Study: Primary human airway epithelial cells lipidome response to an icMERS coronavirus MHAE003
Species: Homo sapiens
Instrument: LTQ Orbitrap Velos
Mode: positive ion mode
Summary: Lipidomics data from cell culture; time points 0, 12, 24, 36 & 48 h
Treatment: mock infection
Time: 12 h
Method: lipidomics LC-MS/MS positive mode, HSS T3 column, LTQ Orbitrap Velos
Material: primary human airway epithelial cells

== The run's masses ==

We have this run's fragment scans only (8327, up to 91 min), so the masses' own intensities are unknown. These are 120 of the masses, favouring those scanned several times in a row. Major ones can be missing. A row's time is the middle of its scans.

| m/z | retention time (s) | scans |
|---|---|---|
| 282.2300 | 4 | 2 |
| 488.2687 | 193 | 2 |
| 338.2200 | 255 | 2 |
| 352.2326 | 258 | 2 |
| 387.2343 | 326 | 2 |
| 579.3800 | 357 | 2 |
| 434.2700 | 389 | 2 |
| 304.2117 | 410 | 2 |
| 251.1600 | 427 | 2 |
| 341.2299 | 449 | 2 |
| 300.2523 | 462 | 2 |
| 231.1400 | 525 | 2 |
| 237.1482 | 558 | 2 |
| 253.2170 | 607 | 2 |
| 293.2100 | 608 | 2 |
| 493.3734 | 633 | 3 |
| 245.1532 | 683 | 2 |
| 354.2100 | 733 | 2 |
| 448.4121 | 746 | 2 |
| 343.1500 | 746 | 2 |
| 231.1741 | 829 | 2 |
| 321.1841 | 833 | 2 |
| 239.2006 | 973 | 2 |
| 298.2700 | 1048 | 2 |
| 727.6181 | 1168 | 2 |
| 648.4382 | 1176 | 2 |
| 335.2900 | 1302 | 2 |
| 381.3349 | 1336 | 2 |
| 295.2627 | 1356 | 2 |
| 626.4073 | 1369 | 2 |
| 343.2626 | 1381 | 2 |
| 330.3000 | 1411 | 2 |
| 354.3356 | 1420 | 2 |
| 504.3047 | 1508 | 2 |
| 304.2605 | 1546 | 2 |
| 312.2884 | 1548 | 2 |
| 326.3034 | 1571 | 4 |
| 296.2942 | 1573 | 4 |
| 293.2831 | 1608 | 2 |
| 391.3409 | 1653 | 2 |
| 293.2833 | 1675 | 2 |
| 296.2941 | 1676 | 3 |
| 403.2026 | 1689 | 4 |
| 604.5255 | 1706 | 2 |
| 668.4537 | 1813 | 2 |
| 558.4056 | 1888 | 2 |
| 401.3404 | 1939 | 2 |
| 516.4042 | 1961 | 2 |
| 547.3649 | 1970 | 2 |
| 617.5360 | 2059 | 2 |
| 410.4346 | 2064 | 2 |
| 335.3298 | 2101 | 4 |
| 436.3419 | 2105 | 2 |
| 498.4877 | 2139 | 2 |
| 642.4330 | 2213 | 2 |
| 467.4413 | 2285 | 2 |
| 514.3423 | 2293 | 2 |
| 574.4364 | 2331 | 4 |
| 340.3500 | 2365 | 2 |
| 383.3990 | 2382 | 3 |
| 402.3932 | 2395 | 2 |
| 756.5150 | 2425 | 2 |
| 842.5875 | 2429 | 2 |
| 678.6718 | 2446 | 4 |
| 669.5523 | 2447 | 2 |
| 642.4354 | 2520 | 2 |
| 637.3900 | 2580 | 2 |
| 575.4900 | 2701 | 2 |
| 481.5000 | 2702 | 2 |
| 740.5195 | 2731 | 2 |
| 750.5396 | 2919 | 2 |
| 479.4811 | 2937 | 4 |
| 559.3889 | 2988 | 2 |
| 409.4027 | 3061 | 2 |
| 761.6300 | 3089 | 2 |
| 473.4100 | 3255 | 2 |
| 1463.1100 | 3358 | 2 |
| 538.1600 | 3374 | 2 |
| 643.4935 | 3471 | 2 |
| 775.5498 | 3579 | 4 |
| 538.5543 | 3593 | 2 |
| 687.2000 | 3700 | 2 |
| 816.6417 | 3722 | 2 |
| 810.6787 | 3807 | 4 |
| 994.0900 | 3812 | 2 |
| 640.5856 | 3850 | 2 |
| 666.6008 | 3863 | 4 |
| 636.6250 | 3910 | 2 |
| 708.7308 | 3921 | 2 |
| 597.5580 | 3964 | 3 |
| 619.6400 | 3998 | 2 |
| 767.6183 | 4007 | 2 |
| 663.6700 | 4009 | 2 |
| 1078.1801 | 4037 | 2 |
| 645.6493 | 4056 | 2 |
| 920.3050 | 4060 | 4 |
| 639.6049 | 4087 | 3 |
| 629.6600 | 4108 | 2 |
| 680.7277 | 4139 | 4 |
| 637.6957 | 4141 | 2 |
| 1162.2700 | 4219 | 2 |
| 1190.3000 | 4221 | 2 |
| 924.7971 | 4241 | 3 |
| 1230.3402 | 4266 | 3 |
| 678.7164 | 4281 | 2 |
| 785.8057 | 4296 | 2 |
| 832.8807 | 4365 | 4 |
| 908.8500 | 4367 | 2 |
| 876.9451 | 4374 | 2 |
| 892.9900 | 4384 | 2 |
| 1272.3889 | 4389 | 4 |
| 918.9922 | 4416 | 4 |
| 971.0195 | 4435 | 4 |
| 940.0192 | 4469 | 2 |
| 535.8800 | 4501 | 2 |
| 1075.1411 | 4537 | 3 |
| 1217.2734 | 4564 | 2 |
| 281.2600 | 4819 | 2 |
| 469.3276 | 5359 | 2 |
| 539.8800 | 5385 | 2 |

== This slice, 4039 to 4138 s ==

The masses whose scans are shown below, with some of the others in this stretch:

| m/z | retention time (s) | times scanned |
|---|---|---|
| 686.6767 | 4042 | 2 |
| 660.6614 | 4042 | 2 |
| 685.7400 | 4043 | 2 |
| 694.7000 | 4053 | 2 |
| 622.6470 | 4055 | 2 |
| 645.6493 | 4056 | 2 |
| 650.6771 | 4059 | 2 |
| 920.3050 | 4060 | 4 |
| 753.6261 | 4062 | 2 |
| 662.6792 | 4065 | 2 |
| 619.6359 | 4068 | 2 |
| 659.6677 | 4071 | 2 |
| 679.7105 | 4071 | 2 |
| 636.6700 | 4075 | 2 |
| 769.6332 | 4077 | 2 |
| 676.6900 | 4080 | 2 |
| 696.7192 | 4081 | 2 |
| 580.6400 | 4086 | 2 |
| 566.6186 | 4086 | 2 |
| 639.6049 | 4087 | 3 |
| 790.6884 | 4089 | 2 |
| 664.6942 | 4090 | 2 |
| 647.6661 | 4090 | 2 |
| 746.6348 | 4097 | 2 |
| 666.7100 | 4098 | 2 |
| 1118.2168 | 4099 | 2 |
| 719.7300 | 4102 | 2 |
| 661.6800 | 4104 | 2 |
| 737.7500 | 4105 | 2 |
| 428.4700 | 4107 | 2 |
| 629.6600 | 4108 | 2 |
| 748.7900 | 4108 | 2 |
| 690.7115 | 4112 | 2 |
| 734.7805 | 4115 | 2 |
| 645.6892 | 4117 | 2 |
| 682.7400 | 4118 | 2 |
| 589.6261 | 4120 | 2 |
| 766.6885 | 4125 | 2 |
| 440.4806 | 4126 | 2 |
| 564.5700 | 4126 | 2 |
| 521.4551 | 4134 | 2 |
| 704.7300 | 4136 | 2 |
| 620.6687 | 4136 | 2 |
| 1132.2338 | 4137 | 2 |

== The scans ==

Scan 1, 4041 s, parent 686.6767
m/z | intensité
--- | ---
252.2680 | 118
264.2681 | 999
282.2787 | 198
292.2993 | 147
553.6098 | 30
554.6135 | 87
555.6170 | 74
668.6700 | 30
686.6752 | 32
ceramide; Cer 18:1;O2/28:1; C46H89NO3; [M+H-H2O]+. Double-bond positions are not determined.
Assigned peaks: 686.6752 C46H88NO2+ (precursor); 292.2993 C20H38N+; 282.2787 C18H36NO+; 264.2681 C18H34N+; 252.2680 C17H34N+

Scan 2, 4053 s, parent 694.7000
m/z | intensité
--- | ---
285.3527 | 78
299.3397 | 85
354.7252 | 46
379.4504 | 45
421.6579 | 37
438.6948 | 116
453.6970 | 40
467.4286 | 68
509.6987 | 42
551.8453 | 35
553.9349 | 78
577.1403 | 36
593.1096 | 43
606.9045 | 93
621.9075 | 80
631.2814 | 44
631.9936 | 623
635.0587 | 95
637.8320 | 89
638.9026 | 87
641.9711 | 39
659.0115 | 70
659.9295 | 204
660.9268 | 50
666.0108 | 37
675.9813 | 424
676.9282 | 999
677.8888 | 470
Reads as inorganic or metal-containing ion.

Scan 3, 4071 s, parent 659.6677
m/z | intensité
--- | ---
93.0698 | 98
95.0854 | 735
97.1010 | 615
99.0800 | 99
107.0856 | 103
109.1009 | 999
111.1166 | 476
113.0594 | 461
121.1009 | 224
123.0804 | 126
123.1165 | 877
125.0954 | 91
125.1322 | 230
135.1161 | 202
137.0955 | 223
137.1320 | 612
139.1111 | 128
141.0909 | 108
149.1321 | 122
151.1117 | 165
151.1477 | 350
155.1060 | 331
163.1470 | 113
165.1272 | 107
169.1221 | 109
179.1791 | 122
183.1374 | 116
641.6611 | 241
Level 4: C45H87O2+.
Assigned peaks: 641.6611 C45H85O+ (loss of H2O); 183.1374 C11H19O2+; 179.1791 C13H23+; 169.1221 C10H17O2+; 165.1272 C11H17O+; 163.1470 C12H19+; 155.1060 C9H15O2+; 151.1477 C11H19+; 151.1117 C10H15O+; 149.1321 C11H17+; 141.0909 C8H13O2+; 139.1111 C9H15O+; 137.1320 C10H17+; 137.0955 C9H13O+; 135.1161 C10H15+; 125.1322 C9H17+; 125.0954 C8H13O+; 123.1165 C9H15+; 123.0804 C8H11O+; 121.1009 C9H13+; 113.0594 C6H9O2+; 111.1166 C8H15+; 109.1009 C8H13+; 107.0856 C8H11+; 99.0800 C6H11O+; 97.1010 C7H13+; 95.0854 C7H11+; 93.0698 C7H9+

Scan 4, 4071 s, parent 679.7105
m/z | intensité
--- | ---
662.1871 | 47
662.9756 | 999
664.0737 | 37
Reads as inorganic or metal-containing ion.

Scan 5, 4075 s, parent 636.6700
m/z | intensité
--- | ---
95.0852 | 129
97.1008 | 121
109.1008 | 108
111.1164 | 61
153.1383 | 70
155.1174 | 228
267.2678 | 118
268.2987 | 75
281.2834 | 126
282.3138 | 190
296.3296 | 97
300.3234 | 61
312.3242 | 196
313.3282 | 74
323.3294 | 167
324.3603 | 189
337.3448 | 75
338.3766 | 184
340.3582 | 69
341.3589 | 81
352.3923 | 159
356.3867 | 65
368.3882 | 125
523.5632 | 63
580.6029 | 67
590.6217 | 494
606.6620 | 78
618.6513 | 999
Low-mass fragments fit 153.1383 C9H17N2+, 111.1164 C8H15+, 109.1008 C8H13+, 97.1008 C7H13+, 95.0852 C7H11+.

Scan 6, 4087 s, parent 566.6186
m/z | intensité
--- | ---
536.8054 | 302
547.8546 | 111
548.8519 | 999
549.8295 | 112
Reads as inorganic or metal-containing ion.

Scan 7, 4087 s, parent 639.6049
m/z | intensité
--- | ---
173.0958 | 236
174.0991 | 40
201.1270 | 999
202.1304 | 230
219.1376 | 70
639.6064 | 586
Tentative formulas, best first: C44H79O2+, score 0.59. The first would be C44H78O2 as [M+H]+. If C44H79O2+: assigned ions: 219.1376 C14H19O2+, 201.1270 C14H17O+, 173.0958 C12H13O+.

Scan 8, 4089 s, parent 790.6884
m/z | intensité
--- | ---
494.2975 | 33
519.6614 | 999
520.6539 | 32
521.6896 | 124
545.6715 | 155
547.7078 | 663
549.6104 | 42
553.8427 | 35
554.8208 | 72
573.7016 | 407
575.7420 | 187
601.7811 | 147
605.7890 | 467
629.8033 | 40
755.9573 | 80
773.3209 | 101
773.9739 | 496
Composition C49H92NO6+; not identified further. This scan alone may not settle the call. Much of the strong signal is not assigned to this ion.

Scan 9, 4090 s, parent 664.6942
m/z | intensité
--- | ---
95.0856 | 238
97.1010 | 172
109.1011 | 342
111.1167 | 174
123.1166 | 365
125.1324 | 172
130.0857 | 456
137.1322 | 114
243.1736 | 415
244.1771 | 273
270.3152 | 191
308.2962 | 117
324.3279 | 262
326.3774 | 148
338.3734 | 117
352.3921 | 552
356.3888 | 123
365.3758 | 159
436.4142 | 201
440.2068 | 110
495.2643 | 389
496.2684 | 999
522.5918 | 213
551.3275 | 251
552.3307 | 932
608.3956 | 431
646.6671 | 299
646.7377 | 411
Best ion formula, uncertain: C44H90NO2+.

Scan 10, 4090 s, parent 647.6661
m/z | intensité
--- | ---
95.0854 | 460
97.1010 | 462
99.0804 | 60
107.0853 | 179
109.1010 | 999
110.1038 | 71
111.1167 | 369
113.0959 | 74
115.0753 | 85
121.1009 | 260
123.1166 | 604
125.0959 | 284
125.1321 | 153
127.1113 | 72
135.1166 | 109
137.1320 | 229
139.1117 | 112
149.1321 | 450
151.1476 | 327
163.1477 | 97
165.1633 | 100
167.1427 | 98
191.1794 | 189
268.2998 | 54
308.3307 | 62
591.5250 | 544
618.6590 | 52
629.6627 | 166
C44H87O2+; most likely C44H86O2 as [M+H]+. No structure assigned.
Assigned peaks: 191.1794 C14H23+; 167.1427 C11H19O+; 165.1633 C12H21+; 163.1477 C12H19+; 151.1476 C11H19+; 149.1321 C11H17+; 139.1117 C9H15O+; 137.1320 C10H17+; 135.1166 C10H15+; 127.1113 C8H15O+; 125.1321 C9H17+; 125.0959 C8H13O+; 123.1166 C9H15+; 121.1009 C9H13+; 115.0753 C6H11O2+; 113.0959 C7H13O+; 111.1167 C8H15+; 109.1010 C8H13+; 107.0853 C8H11+; 99.0804 C6H11O+; 97.1010 C7H13+; 95.0854 C7H11+

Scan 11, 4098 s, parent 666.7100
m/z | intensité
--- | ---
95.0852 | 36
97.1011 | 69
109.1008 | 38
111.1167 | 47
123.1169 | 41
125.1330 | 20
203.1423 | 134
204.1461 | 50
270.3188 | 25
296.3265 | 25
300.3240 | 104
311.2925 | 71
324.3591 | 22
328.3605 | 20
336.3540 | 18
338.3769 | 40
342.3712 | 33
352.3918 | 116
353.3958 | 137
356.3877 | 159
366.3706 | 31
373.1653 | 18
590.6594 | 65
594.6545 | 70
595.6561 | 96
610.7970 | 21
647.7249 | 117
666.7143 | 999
Best ion formula, uncertain: C44H92NO2+.
Assigned peaks: 666.7143 C44H92NO2+ (precursor); 594.6545 C40H84NO+ (loss of C4H8O); 590.6594 C41H84N+ (loss of C3H8O2); 366.3706 C24H48NO+; 356.3877 C23H50NO+; 352.3918 C24H50N+; 342.3712 C22H48NO+; 338.3769 C23H48N+; 311.2925 C20H39O2+; 300.3240 C19H42NO+; 125.1330 C9H17+; 123.1169 C9H15+; 111.1167 C8H15+; 109.1008 C8H13+; 97.1011 C7H13+; 95.0852 C7H11+

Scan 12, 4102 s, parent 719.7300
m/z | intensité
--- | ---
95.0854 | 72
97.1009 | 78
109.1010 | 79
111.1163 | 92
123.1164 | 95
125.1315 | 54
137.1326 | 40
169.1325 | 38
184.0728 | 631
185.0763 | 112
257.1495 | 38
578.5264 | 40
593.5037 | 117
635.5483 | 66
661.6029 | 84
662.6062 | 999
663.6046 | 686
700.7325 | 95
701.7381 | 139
Low-mass fragments fit 125.1315 C9H17+, 123.1164 C9H15+, 111.1163 C8H15+, 109.1010 C8H13+, 97.1009 C7H13+, 95.0854 C7H11+.

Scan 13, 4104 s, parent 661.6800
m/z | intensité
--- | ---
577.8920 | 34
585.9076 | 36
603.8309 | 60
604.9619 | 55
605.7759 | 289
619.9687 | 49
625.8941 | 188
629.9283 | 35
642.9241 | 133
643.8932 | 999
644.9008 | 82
Reads as inorganic or metal-containing ion.

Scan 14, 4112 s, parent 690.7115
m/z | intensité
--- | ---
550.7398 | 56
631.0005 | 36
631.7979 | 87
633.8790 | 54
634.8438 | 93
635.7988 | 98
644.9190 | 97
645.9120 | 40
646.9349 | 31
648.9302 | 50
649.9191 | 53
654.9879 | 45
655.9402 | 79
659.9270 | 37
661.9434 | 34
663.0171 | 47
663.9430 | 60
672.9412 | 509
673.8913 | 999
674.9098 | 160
Reads as inorganic or metal-containing ion.

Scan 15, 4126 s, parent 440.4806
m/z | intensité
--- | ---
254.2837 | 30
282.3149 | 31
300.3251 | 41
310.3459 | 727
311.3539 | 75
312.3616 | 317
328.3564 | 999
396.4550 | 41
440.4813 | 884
Composition C29H62NO+; not identified further.
Assigned peaks: 440.4813 C29H62NO+ (precursor); 396.4550 C27H58N+ (loss of C2H4O); 328.3564 C21H46NO+; 312.3616 C21H46N+; 310.3459 C21H44N+; 300.3251 C19H42NO+

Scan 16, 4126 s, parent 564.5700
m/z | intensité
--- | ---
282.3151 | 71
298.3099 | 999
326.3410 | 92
Composition C37H74NO2+; not identified further.
Assigned peaks: 326.3410 C21H44NO+; 298.3099 C19H40NO+; 282.3151 C19H40N+

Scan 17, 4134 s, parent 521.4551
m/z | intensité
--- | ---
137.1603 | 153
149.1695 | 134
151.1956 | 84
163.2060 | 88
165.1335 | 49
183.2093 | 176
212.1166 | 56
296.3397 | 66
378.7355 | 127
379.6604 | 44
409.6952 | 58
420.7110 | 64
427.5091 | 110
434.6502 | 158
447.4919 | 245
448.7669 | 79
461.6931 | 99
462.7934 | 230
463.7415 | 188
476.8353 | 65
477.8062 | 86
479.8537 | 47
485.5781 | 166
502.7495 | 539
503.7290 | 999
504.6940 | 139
Composition C33H61O4+; not identified further. This scan alone may not settle the call.

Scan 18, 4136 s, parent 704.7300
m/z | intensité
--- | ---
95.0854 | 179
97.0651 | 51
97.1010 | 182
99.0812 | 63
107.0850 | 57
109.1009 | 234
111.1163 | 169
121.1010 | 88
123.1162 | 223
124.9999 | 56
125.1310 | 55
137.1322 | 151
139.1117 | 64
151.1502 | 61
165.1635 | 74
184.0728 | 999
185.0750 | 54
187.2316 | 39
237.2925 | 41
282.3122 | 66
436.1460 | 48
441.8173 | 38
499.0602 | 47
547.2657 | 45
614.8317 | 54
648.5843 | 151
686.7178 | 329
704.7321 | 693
Precursor loses H2O to 686.7178. Low-mass fragments fit 165.1635 C12H21+, 139.1117 C9H15O+, 137.1322 C10H17+, 123.1162 C9H15+, 121.1010 C9H13+, 111.1163 C8H15+, 109.1009 C8H13+, 107.0850 C8H11+, 99.0812 C6H11O+, 97.1010 C7H13+, 97.0651 C6H9O+, 95.0854 C7H11+.

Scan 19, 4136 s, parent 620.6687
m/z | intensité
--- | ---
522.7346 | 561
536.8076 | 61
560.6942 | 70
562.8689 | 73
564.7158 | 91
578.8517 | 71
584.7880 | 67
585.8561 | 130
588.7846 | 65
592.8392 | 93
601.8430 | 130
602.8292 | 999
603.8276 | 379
Reads as inorganic or metal-containing ion.

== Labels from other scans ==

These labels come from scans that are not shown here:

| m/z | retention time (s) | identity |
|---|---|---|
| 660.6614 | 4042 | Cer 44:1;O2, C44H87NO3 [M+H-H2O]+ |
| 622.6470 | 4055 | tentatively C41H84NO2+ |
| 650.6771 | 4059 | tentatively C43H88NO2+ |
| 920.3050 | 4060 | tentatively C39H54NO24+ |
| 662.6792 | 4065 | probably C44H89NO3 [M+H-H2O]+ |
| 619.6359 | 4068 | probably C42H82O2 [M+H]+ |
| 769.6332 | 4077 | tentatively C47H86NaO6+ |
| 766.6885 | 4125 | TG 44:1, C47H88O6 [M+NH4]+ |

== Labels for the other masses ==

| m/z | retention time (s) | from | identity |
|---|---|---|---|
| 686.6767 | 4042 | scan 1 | Cer 18:1;O2/28:1, C46H89NO3 [M+H-H2O]+ |
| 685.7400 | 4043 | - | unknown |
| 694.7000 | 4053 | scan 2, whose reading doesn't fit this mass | unknown |
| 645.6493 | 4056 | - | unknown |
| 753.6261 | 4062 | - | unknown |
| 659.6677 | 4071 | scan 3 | C45H87O2+ |
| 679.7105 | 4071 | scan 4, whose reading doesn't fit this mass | unknown |
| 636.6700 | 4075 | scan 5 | unknown |
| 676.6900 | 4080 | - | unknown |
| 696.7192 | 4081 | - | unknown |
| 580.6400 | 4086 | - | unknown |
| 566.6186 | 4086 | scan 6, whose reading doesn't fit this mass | unknown |
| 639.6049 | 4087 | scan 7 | unknown |
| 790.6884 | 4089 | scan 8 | probably C49H92NO6+ (the spectrum may be mixed) |
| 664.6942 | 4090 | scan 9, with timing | probably [M+NH4]+ of the molecule that gives 647.6661 (C44H86O2) |
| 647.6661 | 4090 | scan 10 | probably C44H86O2 [M+H]+ |
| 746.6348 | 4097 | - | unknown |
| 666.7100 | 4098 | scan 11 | tentatively C44H92NO2+ |
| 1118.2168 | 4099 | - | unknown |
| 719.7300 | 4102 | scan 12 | unknown |
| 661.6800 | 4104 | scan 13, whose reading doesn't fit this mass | unknown |
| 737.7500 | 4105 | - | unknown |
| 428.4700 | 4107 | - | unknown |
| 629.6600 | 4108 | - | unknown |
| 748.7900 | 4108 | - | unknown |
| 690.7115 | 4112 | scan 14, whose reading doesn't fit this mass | unknown |
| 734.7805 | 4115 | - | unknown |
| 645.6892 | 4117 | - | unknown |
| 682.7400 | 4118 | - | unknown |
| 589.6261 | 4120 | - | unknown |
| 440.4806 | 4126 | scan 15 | C29H62NO+ |
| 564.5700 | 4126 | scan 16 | C37H74NO2+ |
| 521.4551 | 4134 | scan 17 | probably C33H61O4+ |
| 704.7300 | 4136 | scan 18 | unknown |
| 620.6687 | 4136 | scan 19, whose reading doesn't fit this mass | unknown |
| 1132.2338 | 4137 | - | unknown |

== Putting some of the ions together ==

- At 4090 s, 2 masses probably come from one molecule, C44H86O2: 647.6661 [M+H]+ and 664.6942 [M+NH4]+.